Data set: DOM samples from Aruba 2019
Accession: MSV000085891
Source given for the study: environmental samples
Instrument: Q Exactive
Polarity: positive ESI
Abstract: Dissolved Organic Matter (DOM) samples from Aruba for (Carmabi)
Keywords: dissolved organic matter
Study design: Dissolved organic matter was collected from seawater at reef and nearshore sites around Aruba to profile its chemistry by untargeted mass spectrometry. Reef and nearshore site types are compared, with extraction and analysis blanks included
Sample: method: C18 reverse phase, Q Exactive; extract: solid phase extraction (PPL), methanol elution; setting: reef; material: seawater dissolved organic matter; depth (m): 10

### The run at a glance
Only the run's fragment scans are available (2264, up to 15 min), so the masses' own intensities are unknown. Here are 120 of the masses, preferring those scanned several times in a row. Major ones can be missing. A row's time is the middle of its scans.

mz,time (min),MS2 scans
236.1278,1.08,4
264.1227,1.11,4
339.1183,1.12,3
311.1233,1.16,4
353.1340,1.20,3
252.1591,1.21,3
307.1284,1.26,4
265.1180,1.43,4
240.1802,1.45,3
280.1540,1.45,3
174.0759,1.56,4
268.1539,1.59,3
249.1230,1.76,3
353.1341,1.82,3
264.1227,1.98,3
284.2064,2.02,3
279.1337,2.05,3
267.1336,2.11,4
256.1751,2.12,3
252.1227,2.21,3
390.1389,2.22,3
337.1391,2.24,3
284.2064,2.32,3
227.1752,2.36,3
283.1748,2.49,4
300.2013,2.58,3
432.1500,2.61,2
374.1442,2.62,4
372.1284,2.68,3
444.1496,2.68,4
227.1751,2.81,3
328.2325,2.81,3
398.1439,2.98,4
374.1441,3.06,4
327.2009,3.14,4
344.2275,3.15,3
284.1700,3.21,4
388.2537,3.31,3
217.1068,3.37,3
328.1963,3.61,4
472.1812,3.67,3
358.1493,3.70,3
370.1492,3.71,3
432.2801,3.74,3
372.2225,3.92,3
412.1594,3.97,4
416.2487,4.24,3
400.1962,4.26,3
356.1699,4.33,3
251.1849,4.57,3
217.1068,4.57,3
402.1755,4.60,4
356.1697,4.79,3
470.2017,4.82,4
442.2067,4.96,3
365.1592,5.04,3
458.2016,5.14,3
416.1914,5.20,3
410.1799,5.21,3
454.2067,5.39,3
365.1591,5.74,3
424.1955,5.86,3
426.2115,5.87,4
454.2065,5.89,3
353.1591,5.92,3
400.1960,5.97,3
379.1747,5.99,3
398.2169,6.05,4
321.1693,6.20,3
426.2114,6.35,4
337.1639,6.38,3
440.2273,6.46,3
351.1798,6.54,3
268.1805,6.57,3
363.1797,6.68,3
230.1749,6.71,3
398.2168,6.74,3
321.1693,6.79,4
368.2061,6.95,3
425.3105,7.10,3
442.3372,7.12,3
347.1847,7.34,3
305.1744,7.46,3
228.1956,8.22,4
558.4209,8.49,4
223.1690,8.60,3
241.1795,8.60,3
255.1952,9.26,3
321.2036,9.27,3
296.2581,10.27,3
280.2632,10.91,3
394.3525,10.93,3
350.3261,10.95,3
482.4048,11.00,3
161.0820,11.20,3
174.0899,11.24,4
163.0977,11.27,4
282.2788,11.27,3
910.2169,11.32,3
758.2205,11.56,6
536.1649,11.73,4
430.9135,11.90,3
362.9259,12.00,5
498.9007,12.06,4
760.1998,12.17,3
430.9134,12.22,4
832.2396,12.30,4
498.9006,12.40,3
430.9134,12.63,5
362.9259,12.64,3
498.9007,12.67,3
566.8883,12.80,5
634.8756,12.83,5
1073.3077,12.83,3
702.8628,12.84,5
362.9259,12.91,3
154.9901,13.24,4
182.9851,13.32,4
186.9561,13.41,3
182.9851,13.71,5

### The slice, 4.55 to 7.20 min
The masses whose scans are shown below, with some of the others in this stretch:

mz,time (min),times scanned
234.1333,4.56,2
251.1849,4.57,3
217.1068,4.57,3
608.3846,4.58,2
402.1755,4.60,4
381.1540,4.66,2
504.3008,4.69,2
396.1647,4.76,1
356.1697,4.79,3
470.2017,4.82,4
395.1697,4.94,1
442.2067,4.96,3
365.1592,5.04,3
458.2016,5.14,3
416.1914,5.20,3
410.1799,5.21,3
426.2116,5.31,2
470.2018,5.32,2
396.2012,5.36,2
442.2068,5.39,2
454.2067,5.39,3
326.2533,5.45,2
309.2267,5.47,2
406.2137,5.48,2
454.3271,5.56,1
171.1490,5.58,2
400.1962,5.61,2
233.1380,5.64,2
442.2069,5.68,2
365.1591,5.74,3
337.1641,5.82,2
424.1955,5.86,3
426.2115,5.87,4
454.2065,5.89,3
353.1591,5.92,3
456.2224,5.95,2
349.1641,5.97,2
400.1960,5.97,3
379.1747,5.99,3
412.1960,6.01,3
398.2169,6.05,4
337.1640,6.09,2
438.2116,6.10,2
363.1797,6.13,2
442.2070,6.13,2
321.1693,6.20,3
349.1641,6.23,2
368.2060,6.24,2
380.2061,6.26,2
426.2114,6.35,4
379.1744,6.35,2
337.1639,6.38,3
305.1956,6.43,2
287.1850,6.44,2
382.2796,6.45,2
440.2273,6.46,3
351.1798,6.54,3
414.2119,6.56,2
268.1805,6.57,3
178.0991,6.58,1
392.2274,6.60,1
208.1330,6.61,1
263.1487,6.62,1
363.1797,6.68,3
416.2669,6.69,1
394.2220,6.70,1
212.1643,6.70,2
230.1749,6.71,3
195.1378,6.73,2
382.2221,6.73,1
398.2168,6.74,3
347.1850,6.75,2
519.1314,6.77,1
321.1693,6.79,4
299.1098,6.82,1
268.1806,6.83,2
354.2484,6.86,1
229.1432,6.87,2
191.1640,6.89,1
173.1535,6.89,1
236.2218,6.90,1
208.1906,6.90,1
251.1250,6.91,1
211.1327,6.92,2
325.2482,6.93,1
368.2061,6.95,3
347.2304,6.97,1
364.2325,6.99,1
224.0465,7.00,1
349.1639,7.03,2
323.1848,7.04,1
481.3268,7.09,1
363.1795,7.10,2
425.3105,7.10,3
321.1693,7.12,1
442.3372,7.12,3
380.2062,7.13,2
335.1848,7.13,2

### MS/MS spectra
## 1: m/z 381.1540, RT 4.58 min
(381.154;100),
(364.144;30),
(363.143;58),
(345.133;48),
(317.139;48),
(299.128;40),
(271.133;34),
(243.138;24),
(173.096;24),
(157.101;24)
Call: The ion is C19H25O8+.

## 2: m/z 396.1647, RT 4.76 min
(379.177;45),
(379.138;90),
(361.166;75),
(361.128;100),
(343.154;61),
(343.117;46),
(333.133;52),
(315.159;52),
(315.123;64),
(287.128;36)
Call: Assigned product ions: 379.138 C19H23O8+, 361.128 C19H21O7+, 333.133 C18H21O6+, 315.123 C18H19O5+. The ion is C19H26NO8+.

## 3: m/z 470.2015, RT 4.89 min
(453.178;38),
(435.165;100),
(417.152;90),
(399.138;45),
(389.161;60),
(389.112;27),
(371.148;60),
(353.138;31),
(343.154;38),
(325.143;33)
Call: Likely formula C22H28O10 ([M+NH4]+, ion C22H32NO10+).

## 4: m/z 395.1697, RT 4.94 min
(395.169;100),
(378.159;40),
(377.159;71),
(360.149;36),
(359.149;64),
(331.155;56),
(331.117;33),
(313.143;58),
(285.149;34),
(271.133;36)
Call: The ion is C20H27O8+. Likely class: Prenol lipids.

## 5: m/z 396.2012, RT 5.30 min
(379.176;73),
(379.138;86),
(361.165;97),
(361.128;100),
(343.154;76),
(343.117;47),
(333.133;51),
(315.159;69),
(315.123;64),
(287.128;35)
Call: Mass differences fit NH3 to 379.176, H2O + NH3 to 361.165. Likely formula C20H26O7 ([M+NH4]+, ion C20H30NO7+).

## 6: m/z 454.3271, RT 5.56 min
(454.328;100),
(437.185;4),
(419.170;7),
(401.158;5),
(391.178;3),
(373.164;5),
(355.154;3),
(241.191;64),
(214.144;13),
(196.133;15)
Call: Tentative formulas, best first: C24H44N3O5+ 0.32.

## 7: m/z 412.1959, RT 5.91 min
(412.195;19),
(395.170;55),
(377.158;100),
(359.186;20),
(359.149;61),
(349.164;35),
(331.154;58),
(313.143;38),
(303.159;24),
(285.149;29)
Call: Mass differences fit NH3 to 395.170, H2O + NH3 to 377.158. Likely formula C20H26O8 ([M+NH4]+, ion C20H30NO8+).

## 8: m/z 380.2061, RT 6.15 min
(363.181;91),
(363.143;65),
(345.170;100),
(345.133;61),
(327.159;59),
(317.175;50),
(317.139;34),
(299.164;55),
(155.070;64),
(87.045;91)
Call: Mass differences fit NH3 to 363.181, H2O + NH3 to 345.170. Tentative formulas, best first: C20H30NO6+ 0.83. The first would be C20H26O6 as [M+NH4]+. Under C20H30NO6+: fragments: 363.181 C20H27O6+, 345.170 C20H25O5+, 87.045 C4H7O2+.

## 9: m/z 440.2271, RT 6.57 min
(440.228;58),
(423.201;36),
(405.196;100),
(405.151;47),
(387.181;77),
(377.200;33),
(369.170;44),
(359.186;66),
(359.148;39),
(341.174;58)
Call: Mass differences fit NH3 to 423.201. Assigned product ions: 387.181 C22H27O6+, 359.186 C21H27O5+, 341.174 C21H25O4+. Likely formula C22H30O8 ([M+NH4]+, ion C22H34NO8+).

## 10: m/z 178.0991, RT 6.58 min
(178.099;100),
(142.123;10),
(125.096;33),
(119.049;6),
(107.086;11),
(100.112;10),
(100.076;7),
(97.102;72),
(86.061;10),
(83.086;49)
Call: Mass differences fit HCl to 142.123. [M+H]+ of C8H16ClNO; best candidate, uncertain: 8-chlorooctanamide, NC(=O)CCCCCCCCl. Likely class: Fatty Acyls.
Ranked candidates for C8H16ClNO [M+H]+:
  0.64 8-chlorooctanamide, NC(=O)CCCCCCCCl
  0.36 something else

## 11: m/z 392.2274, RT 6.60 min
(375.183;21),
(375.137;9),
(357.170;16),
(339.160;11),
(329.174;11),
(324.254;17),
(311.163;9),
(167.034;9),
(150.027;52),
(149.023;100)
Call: Ion formula probably C18H34NO8+. This scan alone may not settle the call.

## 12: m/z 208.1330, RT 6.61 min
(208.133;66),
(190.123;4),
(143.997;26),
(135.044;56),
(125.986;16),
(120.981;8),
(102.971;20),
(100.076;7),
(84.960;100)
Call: Fragments: 135.044 C8H7O2+, 100.076 C5H10NO+. The ion is C12H18NO2+. Much of the strong signal is not assigned to this ion.

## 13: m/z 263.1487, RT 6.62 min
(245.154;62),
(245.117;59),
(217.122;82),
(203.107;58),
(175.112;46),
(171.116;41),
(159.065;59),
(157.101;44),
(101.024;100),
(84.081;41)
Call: By mass alone: 159.065 C7H11O4+, 101.024 C4H5O3+, 84.081 C5H10N+.

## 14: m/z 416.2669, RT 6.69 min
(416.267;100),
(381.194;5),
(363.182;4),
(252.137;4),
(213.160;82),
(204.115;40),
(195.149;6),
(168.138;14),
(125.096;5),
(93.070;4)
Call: Ion formula probably C18H42NO7S+. This spectrum alone may not be enough to confirm it.

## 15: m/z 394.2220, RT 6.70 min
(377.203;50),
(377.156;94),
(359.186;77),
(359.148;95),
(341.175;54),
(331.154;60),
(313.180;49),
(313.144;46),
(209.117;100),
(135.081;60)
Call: Mass differences fit H2O + NH3 to 359.186. Likely Bisphenol A bis(2,3-dihydroxypropyl) ether, CC(C)(c1ccc(OCC(O)CO)cc1)c1ccc(OCC(O)CO)cc1 or a close isomer (C21H28O6, [M+NH4]+). Likely class: Benzene and substituted derivatives.
Ranked candidates for C21H28O6 [M+NH4]+:
  0.43 Bisphenol A bis(2,3-dihydroxypropyl) ether, CC(C)(c1ccc(OCC(O)CO)cc1)c1ccc(OCC(O)CO)cc1
  0.57 something else

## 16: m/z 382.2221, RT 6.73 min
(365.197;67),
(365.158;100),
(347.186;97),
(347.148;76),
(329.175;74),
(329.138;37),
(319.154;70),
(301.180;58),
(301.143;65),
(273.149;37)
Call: Mass differences fit NH3 to 365.197, H2O + NH3 to 347.186. Fragment formulas: 365.197 C20H29O6+, 347.186 C20H27O5+, 329.175 C20H25O4+, 319.154 C18H23O5+, 301.180 C19H25O3+, 301.143 C18H21O4+. Likely formula C20H28O6 ([M+NH4]+, ion C20H32NO6+).

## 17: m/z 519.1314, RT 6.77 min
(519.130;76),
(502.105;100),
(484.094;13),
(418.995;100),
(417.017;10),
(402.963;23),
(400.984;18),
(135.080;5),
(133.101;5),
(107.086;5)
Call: By mass alone: 135.080 C9H11O+, 133.101 C10H13+, 107.086 C8H11+.

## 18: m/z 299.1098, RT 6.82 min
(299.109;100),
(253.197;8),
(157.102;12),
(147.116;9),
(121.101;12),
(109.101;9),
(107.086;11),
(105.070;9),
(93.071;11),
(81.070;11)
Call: Likely Triethyl citrate, CCOC(=O)CC(O)(CC(=O)OCC)C(=O)OCC (C12H20O7, [M+Na]+). This ion alone may not settle the call.

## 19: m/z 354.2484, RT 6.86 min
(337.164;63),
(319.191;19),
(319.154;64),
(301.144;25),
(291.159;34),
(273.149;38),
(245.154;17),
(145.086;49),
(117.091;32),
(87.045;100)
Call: Fragments: 145.086 C7H13O3+, 117.091 C6H13O2+, 87.045 C4H7O2+. Likely formula C16H32O7 ([M+NH4]+, ion C16H36NO7+). Much of the strong signal is not assigned to this ion.

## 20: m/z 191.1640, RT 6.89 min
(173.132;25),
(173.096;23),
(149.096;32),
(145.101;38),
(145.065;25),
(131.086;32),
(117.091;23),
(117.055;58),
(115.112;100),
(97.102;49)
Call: Assigned product ions: 117.091 C6H13O2+, 115.112 C7H15O+, 97.102 C7H13+. Ion formula probably C10H23O3+.

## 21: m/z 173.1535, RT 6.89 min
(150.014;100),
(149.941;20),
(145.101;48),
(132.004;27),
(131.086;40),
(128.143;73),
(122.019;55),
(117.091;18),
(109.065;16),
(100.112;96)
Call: Mass differences fit C4H8 to 117.091. Likely formula C10H20O2 ([M+H]+, ion C10H21O2+). Much of the strong signal is not assigned to this ion.

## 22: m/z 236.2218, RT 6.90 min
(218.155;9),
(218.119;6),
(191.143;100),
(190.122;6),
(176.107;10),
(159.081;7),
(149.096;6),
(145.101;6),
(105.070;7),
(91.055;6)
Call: Unknown.

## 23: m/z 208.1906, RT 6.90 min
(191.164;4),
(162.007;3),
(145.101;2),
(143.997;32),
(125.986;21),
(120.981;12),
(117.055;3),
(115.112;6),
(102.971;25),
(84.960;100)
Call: Ion formula probably C10H26NO3+. This ion alone may not settle the call. Much of the strong signal is not assigned to this ion.

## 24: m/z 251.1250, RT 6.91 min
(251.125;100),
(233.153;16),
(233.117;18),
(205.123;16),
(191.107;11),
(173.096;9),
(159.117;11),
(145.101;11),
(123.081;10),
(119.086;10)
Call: Assigned product ions: 191.107 C12H15O2+, 159.117 C12H15+. Likely formula C12H20O4 ([M+Na]+, ion C12H20NaO4+).

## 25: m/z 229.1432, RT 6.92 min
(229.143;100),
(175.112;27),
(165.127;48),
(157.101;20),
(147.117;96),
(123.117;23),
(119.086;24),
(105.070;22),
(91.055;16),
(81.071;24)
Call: Appears at about the same time as scan 24, and together they fit one molecule, C12H20O4, as [M+Na]+ there and [M+H]+ here. Fragments: 175.112 C12H15O+, 165.127 C11H17O+, 147.117 C11H15+, 123.117 C9H15+, 119.086 C9H11+, 81.071 C6H9+. Tentative: FA 12:2;O2 (C12H20O4, [M+H]+).

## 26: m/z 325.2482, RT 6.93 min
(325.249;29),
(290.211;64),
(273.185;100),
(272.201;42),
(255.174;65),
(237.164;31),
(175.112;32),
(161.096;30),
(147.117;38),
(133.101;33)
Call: Mass differences fit H2O + NH3 to 290.211. Likely formula C18H32N2O3 ([M+H]+, ion C18H33N2O3+). This scan alone may not settle the call.

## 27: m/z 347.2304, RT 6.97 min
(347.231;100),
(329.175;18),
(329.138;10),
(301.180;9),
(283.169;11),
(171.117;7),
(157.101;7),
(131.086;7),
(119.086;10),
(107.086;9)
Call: Elutes with scan 26, and the two masses fit one molecule, C18H32N2O3, as [M+H]+ there and [M+Na]+ here. The ion is then C18H32N2NaO3+.

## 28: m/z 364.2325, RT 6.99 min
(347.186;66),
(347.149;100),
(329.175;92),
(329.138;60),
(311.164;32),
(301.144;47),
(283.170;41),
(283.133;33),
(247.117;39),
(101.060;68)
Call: By mass alone: 101.060 C5H9O2+.

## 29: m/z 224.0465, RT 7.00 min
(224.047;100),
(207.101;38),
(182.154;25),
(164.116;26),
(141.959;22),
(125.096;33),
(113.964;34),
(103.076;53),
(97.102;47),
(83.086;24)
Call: Unassigned.

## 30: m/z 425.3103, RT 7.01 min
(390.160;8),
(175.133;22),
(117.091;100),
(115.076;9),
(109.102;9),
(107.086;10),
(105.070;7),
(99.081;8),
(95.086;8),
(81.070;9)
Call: Likely PPG (7), CC(O)COC(C)COC(C)COC(C)COC(C)COC(C)COC(C)CO or a close isomer (C21H44O8, [M+H]+). Likely class: Organooxygen compounds.
Ranked candidates for C21H44O8 [M+H]+:
  0.29 PPG (7), CC(O)COC(C)COC(C)COC(C)COC(C)COC(C)COC(C)CO
  0.05 CC(O)COCC(C)OCC(C)OCC(C)OCC(C)OCC(C)OCC(C)O
  0.04 OCCCOCCCOCCCOCCCOCCCOCCCOCCCO
  0.62 something else

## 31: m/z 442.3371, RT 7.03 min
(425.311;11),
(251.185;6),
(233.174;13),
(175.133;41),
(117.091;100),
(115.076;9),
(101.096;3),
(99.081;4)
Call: Elutes with scan 30, and the two masses fit one molecule, C21H44O8, as [M+H]+ there and [M+NH4]+ here. Mass differences fit NH3 to 425.311. Assigned ions: 233.174 C12H25O4+, 175.133 C9H19O3+, 117.091 C6H13O2+. Likely PPG (7), CC(O)COC(C)COC(C)COC(C)COC(C)COC(C)COC(C)CO (C21H44O8, [M+NH4]+). Likely class: Organooxygen compounds.
Ranked candidates for C21H44O8 [M+NH4]+:
  0.76 PPG (7), CC(O)COC(C)COC(C)COC(C)COC(C)COC(C)COC(C)CO
  0.04 CC(O)COCC(C)OCC(C)OCC(C)OCC(C)OCC(C)OCC(C)O
  0.20 something else

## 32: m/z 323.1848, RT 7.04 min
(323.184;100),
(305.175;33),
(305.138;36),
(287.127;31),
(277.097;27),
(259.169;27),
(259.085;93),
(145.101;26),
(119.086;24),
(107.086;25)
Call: Mass differences fit H2O to 305.175, CH2O2 + H2O to 259.169. The ion is C18H27O5+.

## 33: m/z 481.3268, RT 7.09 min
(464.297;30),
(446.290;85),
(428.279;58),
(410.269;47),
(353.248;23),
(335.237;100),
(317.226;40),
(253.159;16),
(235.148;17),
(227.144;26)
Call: Mass differences fit H2O + NH3 to 446.290. Fragment formulas: 446.290 C26H40NO5+, 410.269 C26H36NO3+, 335.237 C24H31O+. Tentatively 7-oxo-glycodeoxycholate, CC(CCC(=O)NCC(=O)O)C1CCC2C3C(=O)CC4CC(O)CCC4(C)C3CC(O)C12C or a related isomer (C26H41NO6, [M+NH4]+). Likely class: Steroids and steroid derivatives.
Ranked candidates for C26H41NO6 [M+NH4]+:
  0.35 7-oxo-glycodeoxycholate, CC(CCC(=O)NCC(=O)O)C1CCC2C3C(=O)CC4CC(O)CCC4(C)C3CC(O)C12C
  0.65 something else

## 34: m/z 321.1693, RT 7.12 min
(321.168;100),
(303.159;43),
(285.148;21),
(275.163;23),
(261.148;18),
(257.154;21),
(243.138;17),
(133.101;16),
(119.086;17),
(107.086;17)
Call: Mass differences fit H2O to 303.159, 2 H2O to 285.148, C2H4O2 to 261.148, CH2O2 + H2O to 257.154. By mass alone: 133.101 C10H13+, 119.086 C9H11+, 107.086 C8H11+.

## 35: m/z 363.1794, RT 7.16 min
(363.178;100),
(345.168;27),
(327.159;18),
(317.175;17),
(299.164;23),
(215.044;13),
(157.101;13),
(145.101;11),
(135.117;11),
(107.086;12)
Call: Mass differences fit 2 H2O to 327.159, CH2O2 to 317.175, CH2O2 + H2O to 299.164. By mass alone: 157.101 C12H13+, 145.101 C11H13+, 135.117 C10H15+, 107.086 C8H11+.

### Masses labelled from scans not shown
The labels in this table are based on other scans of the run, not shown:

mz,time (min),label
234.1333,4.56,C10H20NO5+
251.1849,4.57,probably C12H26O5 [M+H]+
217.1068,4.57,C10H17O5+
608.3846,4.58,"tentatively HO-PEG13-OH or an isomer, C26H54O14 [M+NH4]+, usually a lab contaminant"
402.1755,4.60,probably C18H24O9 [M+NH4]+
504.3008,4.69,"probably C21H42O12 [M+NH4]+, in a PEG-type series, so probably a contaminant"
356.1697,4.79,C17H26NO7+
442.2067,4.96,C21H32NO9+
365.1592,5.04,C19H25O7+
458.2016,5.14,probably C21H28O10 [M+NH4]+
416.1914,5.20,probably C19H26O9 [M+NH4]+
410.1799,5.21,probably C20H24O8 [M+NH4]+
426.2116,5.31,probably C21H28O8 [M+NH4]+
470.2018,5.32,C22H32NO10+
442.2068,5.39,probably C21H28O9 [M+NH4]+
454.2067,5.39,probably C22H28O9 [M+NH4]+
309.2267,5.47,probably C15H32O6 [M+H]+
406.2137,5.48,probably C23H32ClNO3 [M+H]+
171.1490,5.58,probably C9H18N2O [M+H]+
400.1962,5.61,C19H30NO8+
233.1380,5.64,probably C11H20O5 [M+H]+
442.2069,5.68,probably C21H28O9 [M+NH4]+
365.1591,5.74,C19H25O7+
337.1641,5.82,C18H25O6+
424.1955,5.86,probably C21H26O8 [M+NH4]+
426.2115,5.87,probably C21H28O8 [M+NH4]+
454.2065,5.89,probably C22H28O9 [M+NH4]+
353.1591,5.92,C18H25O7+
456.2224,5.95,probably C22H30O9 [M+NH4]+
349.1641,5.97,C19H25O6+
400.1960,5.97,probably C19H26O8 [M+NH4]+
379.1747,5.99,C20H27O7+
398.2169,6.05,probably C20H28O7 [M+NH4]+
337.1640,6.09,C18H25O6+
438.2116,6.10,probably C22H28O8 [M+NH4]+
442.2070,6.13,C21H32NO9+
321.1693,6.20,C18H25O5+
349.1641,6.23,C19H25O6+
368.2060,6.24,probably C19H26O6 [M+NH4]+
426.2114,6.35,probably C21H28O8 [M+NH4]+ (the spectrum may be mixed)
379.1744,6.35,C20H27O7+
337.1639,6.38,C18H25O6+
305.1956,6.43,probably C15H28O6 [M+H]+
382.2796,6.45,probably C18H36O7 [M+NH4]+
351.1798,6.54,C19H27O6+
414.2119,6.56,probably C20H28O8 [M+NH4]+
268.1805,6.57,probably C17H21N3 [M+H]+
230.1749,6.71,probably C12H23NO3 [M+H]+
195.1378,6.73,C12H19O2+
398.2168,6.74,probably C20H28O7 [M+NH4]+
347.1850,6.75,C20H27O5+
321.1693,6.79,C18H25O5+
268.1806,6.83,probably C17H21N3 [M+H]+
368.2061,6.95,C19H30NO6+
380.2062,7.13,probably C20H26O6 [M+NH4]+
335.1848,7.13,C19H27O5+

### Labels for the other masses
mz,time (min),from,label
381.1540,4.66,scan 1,C19H25O8+
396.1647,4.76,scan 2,C19H26NO8+
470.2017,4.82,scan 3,probably C22H28O10 [M+NH4]+
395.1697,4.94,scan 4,C20H27O8+
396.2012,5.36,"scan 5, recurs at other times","probably C20H26O7 [M+NH4]+ (perhaps background, or a peak's tail)"
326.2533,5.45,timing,probably [M+NH4]+ of the molecule that gives 309.2267 (C15H32O6)
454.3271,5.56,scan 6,unassigned
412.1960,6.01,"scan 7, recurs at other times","probably C20H26O8 [M+NH4]+ (perhaps background, or a peak's tail)"
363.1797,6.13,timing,probably [M+H-H2O]+ of the molecule that gives 398.2169 (C20H28O7)
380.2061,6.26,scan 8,unassigned
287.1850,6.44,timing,probably [M+H-H2O]+ of the molecule that gives 305.1956 (C15H28O6)
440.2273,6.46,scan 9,probably C22H30O8 [M+NH4]+
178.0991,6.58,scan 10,"tentatively 8-chlorooctanamide, C8H16ClNO [M+H]+"
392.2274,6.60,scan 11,tentatively C18H34NO8+
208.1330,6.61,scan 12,probably C12H18NO2+ (the spectrum may be mixed)
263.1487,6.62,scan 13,unassigned
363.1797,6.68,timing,probably [M+H-H2O]+ of the molecule that gives 398.2168 (C20H28O7)
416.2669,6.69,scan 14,tentatively C18H42NO7S+
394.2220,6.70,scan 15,"likely Bisphenol A bis(2,3-dihydroxypropyl) ether or an isomer, C21H28O6 [M+NH4]+, usually a lab contaminant"
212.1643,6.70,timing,probably [M+H-H2O]+ of the molecule that gives 230.1749 (C12H23NO3)
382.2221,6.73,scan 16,probably C20H28O6 [M+NH4]+
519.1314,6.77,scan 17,unassigned
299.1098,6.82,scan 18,"likely Triethyl citrate, C12H20O7 [M+Na]+, usually a lab contaminant"
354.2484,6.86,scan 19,probably C16H32O7 [M+NH4]+ (the spectrum may be mixed)
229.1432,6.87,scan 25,"tentatively FA 12:2;O2 or an isomer, C12H20O4 [M+H]+"
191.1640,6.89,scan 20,tentatively C10H23O3+
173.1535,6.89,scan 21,probably C10H20O2 [M+H]+ (the spectrum may be mixed)
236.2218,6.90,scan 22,unassigned
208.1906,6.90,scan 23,tentatively C10H26NO3+ (the spectrum may be mixed)
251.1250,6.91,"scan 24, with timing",probably [M+Na]+ of the molecule that gives 229.1432 (tentatively FA 12:2;O2 or an isomer)
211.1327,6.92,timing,probably [M+H-H2O]+ of the molecule that gives 229.1432 (tentatively FA 12:2;O2 or an isomer)
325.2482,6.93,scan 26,probably C18H32N2O3 [M+H]+
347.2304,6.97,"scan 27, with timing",probably [M+Na]+ of the molecule that gives 325.2482 (C18H32N2O3)
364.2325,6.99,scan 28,unassigned
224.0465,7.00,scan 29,unassigned
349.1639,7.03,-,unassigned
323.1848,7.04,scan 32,C18H27O5+
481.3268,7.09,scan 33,"tentatively 7-oxo-glycodeoxycholate or an isomer, C26H41NO6 [M+NH4]+"
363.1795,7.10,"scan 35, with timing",probably [M+H]+ of the molecule that gives 380.2062 (C20H26O6)
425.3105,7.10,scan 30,"likely PPG (7) or an isomer, C21H44O8 [M+H]+, usually a lab contaminant"
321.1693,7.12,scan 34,unassigned
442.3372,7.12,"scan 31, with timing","probably [M+NH4]+ of the molecule that gives 425.3105 (likely PPG (7) or an isomer), usually a lab contaminant"

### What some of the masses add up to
- At 5.47 min, 2 masses probably come from one molecule, C15H32O6: 309.2267 [M+H]+ and 326.2533 [M+NH4]+.
- At 6.05 min, 2 masses probably come from one molecule, C20H28O7: 398.2169 [M+NH4]+ and 363.1797 [M+H-H2O]+.
- At 6.43 min, 2 masses probably come from one molecule, C15H28O6: 305.1956 [M+H]+ and 287.1850 [M+H-H2O]+.
- At 6.71 min, 2 masses probably come from one molecule, C12H23NO3: 230.1749 [M+H]+ and 212.1643 [M+H-H2O]+.
- At 6.74 min, 2 masses probably come from one molecule, C20H28O7: 398.2168 [M+NH4]+ and 363.1797 [M+H-H2O]+.
- At 6.87 min, 3 masses probably come from one molecule, tentatively FA 12:2;O2 or an isomer (C12H20O4): 229.1432 [M+H]+, 251.1250 [M+Na]+ and 211.1327 [M+H-H2O]+.
- At 6.93 min, 2 masses probably come from one molecule, C18H32N2O3: 325.2482 [M+H]+ and 347.2304 [M+Na]+.
- At 7.10 min, 2 masses probably come from one molecule, likely PPG (7) or an isomer (C21H44O8), usually a lab contaminant: 425.3105 [M+H]+ and 442.3372 [M+NH4]+.
- At 7.13 min, 2 masses probably come from one molecule, C20H26O6: 380.2062 [M+NH4]+ and 363.1795 [M+H]+.